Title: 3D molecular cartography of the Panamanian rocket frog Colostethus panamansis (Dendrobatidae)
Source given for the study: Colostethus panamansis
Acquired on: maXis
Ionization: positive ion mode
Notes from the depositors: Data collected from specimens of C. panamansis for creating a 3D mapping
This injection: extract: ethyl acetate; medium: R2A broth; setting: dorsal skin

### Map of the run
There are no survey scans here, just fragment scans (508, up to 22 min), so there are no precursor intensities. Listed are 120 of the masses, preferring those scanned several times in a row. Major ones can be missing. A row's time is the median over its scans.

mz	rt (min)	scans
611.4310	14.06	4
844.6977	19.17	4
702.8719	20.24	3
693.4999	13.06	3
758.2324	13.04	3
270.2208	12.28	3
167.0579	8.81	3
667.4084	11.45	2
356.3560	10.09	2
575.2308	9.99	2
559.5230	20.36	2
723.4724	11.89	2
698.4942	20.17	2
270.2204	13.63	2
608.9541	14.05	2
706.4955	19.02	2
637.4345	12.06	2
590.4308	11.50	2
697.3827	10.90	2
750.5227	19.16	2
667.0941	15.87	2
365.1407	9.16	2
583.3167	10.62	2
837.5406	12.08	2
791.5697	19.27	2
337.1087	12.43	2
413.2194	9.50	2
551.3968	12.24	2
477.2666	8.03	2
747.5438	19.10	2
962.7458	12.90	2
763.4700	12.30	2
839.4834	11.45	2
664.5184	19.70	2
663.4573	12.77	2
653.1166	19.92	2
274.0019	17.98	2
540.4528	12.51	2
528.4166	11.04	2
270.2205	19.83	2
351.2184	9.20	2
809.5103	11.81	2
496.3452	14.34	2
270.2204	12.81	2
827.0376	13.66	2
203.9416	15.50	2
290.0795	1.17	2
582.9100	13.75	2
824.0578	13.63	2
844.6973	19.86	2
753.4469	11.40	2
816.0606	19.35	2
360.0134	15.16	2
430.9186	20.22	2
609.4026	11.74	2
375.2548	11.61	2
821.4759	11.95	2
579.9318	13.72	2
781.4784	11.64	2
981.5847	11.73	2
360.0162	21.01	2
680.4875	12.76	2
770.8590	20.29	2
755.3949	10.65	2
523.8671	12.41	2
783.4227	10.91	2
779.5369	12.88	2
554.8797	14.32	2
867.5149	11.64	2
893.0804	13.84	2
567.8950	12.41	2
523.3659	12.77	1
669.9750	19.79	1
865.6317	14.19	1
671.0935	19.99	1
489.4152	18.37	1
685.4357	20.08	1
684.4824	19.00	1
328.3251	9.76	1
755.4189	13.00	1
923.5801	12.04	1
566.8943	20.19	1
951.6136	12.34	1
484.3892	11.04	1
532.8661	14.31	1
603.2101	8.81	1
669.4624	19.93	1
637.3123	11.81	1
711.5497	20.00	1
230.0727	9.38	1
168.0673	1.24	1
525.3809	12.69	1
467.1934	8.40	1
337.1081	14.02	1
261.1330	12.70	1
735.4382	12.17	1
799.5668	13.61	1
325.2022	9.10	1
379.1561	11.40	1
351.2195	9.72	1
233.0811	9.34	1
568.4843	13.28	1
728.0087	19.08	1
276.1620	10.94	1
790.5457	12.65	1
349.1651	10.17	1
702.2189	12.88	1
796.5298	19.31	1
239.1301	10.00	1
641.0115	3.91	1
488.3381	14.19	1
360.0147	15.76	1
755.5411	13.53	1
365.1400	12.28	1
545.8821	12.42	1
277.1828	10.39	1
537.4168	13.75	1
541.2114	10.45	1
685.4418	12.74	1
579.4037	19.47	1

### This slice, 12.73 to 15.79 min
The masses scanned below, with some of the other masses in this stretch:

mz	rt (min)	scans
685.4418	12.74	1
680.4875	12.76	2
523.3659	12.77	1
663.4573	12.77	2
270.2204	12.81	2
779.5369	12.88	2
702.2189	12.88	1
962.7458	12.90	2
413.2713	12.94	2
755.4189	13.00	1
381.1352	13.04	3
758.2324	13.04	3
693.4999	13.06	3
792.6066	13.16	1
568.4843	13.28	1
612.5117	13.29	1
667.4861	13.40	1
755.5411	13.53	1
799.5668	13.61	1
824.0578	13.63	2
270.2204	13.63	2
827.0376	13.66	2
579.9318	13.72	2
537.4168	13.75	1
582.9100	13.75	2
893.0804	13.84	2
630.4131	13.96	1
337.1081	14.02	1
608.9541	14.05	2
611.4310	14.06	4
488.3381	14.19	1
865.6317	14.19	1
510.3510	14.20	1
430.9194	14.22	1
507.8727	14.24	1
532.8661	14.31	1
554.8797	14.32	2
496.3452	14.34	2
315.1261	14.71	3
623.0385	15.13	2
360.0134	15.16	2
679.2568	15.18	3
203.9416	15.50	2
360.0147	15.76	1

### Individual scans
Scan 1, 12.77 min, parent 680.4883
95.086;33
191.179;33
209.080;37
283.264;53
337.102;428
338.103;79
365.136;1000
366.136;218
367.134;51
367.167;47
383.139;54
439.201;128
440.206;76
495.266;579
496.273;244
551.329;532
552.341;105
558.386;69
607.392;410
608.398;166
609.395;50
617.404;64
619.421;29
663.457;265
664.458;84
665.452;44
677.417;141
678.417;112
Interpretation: Tentative composition C42H67NO4P+. A better scan would help confirm this.
Peak assignments:
383.139: C22H24O4P+
439.201: C26H32O4P+
495.266: C30H40O4P+
551.329: C34H48O4P+
607.392: C38H56O4P+ (C4H11N lost)
663.457: C42H64O4P+ (NH3 lost)

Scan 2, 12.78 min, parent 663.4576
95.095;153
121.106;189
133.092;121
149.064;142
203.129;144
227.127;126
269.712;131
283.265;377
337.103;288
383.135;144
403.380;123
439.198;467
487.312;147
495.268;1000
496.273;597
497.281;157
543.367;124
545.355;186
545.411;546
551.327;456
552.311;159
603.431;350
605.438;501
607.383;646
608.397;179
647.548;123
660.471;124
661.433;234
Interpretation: Likely formula C42H63O4P ([M+H]+, ion C42H64O4P+).

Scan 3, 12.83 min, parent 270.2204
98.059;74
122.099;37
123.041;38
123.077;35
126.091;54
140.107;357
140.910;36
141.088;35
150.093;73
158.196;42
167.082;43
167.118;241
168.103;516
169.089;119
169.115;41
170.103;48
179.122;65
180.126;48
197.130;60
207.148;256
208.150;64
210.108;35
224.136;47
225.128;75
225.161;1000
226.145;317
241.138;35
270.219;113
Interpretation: Tentative composition C14H28N3O2+.
Peak assignments:
98.059: C5H8NO+
126.091: C7H12NO+
140.107: C8H14NO+
167.118: C9H15N2O+
168.103: C9H14NO2+
197.130: C10H17N2O2+ (C4H11N lost)
207.148: C12H19N2O+
225.161: C12H21N2O2+ (C2H7N lost)
270.219: C14H28N3O2+ (precursor)

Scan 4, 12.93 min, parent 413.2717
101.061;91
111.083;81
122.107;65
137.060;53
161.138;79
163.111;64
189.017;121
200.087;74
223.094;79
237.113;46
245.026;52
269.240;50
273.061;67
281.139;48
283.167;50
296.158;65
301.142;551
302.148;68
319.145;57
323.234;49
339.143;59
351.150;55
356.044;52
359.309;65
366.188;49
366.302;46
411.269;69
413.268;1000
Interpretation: Tentatively Dioctyl Phthalate, CCCCCCCCOC(=O)c1ccccc1C(=O)OCCCCCCCC or a related isomer (C24H38O4, [M+Na]+). A better scan would help confirm this.
Chance of each structure for C24H38O4 [M+Na]+:
Dioctyl Phthalate, CCCCCCCCOC(=O)c1ccccc1C(=O)OCCCCCCCC (0.32)
Diisooctyl phthalate, CC(C)CCCCCOC(=O)c1ccccc1C(=O)OCCCCCC(C)C (0.21)
CCCCCCC(C)OC(=O)c1ccccc1C(=O)OC(C)CCCCCC (0.04)
none of these (0.43)
Peak assignments:
101.061: C5H9O2+
137.060: C8H9O2+
223.094: C10H16NaO4+
237.113: C13H17O4+
283.167: C17H24NaO2+
301.142: C16H22NaO4+
413.268: C24H38NaO4+ (precursor)

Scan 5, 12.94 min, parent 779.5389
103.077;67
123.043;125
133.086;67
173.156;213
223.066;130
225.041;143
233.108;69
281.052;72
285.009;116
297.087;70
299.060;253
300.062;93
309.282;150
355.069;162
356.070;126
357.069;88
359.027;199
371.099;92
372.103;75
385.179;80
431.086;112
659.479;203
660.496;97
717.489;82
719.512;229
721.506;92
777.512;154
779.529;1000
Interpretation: Precursor loses C2H4O2 to 719.512. Fragments with one fitting formula: 103.077 C5H11O2+.

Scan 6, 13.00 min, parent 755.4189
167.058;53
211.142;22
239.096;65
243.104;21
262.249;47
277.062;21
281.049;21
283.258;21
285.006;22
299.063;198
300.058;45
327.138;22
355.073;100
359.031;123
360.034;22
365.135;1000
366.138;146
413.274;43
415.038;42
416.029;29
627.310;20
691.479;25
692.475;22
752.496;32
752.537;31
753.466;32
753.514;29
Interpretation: Unassigned.

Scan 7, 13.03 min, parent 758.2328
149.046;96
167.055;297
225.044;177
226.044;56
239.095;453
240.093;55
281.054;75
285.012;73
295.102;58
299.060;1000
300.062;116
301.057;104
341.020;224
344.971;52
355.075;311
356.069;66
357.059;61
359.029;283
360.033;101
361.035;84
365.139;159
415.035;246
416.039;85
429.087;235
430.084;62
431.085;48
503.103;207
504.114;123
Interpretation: Reads as siloxane background ion.

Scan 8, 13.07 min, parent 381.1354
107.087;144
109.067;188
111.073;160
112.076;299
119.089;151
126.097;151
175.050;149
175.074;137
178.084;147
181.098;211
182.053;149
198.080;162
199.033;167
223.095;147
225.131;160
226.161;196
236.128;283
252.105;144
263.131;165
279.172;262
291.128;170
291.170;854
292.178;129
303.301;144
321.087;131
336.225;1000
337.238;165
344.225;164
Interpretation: Fragments with one fitting formula: 109.067 C7H9O+, 107.087 C8H11+.

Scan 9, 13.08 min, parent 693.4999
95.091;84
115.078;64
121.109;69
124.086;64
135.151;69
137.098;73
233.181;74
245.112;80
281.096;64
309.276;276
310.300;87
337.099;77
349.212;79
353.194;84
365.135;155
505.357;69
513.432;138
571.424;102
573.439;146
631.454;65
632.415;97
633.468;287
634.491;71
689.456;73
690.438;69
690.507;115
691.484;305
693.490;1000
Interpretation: Precursor loses C6H12O6 to 513.432. Fragments with one fitting formula: 137.098 C9H13O+.

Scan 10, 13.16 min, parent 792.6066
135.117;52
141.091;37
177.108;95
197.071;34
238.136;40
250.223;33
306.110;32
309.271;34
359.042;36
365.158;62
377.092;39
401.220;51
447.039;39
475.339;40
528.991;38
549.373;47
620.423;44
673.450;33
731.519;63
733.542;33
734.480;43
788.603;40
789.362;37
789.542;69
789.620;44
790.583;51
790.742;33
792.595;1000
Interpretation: Tentative composition C44H83NNaO9+. This ion alone may not settle the call.

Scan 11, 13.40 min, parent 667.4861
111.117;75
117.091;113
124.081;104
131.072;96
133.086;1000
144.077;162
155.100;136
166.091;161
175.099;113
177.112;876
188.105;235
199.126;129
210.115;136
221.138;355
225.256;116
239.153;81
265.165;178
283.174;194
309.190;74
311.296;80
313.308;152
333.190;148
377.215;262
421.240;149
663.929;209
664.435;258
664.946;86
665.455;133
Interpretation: Fragments with one fitting formula: 111.117 C8H15+.

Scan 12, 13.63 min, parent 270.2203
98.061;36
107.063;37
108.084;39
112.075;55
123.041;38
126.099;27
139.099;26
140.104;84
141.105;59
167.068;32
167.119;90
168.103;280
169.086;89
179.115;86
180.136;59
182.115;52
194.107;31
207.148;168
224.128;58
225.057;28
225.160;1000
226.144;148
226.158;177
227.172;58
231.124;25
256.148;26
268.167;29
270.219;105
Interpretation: Tentative composition C14H28N3O2+. A better scan would help confirm this.
Peak assignments:
112.075: C6H10NO+
167.119: C9H15N2O+
168.103: C9H14NO2+
207.148: C12H19N2O+
225.160: C12H21N2O2+ (C2H7N lost)
270.219: C14H28N3O2+ (precursor)

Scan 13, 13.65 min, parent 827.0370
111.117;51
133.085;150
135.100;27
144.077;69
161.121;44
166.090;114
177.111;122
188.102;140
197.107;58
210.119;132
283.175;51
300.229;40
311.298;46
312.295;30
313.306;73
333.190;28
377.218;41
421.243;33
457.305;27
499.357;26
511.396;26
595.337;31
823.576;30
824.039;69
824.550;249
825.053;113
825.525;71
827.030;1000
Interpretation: Fragments with one fitting formula: 135.100 C6H15O3+, 111.117 C8H15+.

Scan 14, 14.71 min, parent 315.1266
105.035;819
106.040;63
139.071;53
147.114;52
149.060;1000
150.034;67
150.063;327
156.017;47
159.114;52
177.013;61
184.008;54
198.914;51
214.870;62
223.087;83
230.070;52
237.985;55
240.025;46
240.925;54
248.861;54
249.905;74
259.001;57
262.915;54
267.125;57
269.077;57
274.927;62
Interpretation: Likely Diethylene glycol dibenzoate, O=C(OCCOCCOC(=O)c1ccccc1)c1ccccc1 or a close isomer (C18H18O5, [M+H]+).
Chance of each structure for C18H18O5 [M+H]+:
Diethylene glycol dibenzoate, O=C(OCCOCCOC(=O)c1ccccc1)c1ccccc1 (0.42)
none of these (0.58)
Peak assignments:
105.035: C7H5O+
149.060: C9H9O2+

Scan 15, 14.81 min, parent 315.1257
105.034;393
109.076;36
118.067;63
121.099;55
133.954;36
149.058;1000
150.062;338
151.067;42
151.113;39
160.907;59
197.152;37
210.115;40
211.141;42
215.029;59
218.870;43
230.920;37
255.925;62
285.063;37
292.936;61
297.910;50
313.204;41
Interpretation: Likely Diethylene glycol dibenzoate, O=C(OCCOCCOC(=O)c1ccccc1)c1ccccc1 or a close isomer (C18H18O5, [M+H]+).
Chance of each structure for C18H18O5 [M+H]+:
Diethylene glycol dibenzoate, O=C(OCCOCCOC(=O)c1ccccc1)c1ccccc1 (0.43)
none of these (0.57)
Peak assignments:
105.034: C7H5O+
121.099: C9H13+
149.058: C9H9O2+

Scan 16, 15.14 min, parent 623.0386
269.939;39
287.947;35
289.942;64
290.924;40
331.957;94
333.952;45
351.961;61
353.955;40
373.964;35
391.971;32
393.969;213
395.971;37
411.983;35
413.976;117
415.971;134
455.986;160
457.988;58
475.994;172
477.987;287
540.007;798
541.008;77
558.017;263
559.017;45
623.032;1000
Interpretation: Reads as inorganic or metal-containing ion. A better scan would help confirm this.

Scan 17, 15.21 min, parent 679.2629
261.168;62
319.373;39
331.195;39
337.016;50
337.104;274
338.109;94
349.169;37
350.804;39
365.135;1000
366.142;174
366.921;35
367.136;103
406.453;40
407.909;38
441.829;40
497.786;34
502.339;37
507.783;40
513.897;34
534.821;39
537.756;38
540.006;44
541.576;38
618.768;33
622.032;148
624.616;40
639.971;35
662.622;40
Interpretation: Candidate ion formulas, none certain: C33H43O15+, score 0.27.

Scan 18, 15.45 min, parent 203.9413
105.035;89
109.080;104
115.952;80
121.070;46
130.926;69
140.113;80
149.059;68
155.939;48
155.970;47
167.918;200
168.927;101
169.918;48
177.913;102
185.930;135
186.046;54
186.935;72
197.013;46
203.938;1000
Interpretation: Precursor loses H2O to 185.930, CH4S to 155.939.

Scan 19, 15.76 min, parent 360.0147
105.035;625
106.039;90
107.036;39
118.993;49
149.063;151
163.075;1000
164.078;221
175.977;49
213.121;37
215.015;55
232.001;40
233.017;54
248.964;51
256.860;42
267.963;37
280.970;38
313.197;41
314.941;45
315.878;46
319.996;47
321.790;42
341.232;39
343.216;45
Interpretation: Not annotated.

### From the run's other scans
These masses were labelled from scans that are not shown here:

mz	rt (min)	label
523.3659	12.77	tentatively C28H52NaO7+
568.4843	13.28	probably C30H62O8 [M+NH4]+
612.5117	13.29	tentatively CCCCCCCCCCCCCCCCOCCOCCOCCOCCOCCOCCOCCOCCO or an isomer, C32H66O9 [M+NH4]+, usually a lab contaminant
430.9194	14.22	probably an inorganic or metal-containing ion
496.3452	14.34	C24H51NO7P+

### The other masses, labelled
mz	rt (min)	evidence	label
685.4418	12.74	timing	probably [M+Na]+ of the molecule that gives 663.4573 (C42H63O4P)
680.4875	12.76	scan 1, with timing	probably [M+NH4]+ of the molecule that gives 663.4573 (C42H63O4P)
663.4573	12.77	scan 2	probably C42H63O4P [M+H]+
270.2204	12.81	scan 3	tentatively C14H28N3O2+
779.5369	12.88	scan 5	no label
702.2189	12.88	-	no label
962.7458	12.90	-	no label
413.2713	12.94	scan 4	tentatively Dioctyl Phthalate or an isomer, C24H38O4 [M+Na]+, usually a lab contaminant
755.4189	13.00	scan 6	no label
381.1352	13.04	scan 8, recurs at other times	no label (perhaps background, or a peak's tail)
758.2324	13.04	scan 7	probably a siloxane background ion
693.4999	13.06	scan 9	no label
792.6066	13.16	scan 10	tentatively C44H83NNaO9+
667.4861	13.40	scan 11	no label
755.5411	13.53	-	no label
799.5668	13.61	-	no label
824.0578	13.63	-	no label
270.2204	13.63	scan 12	tentatively C14H28N3O2+
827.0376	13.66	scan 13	no label
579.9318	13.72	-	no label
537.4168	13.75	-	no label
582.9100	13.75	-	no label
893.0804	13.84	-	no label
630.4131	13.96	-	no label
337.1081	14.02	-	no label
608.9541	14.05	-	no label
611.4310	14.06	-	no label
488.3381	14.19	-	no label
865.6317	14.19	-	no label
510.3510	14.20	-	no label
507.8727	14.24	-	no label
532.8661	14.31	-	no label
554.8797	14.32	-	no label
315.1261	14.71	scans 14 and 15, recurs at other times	likely Diethylene glycol dibenzoate or an isomer, C18H18O5 [M+H]+, usually a lab contaminant (perhaps background, or a peak's tail)
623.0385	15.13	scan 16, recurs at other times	probably an inorganic or metal-containing ion (perhaps background, or a peak's tail)
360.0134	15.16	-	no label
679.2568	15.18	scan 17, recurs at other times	no label (perhaps background, or a peak's tail)
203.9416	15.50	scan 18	no label
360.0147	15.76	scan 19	no label

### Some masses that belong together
- At 12.77 min, 3 masses probably come from one molecule, C42H63O4P: 663.4573 [M+H]+, 685.4418 [M+Na]+ and 680.4875 [M+NH4]+.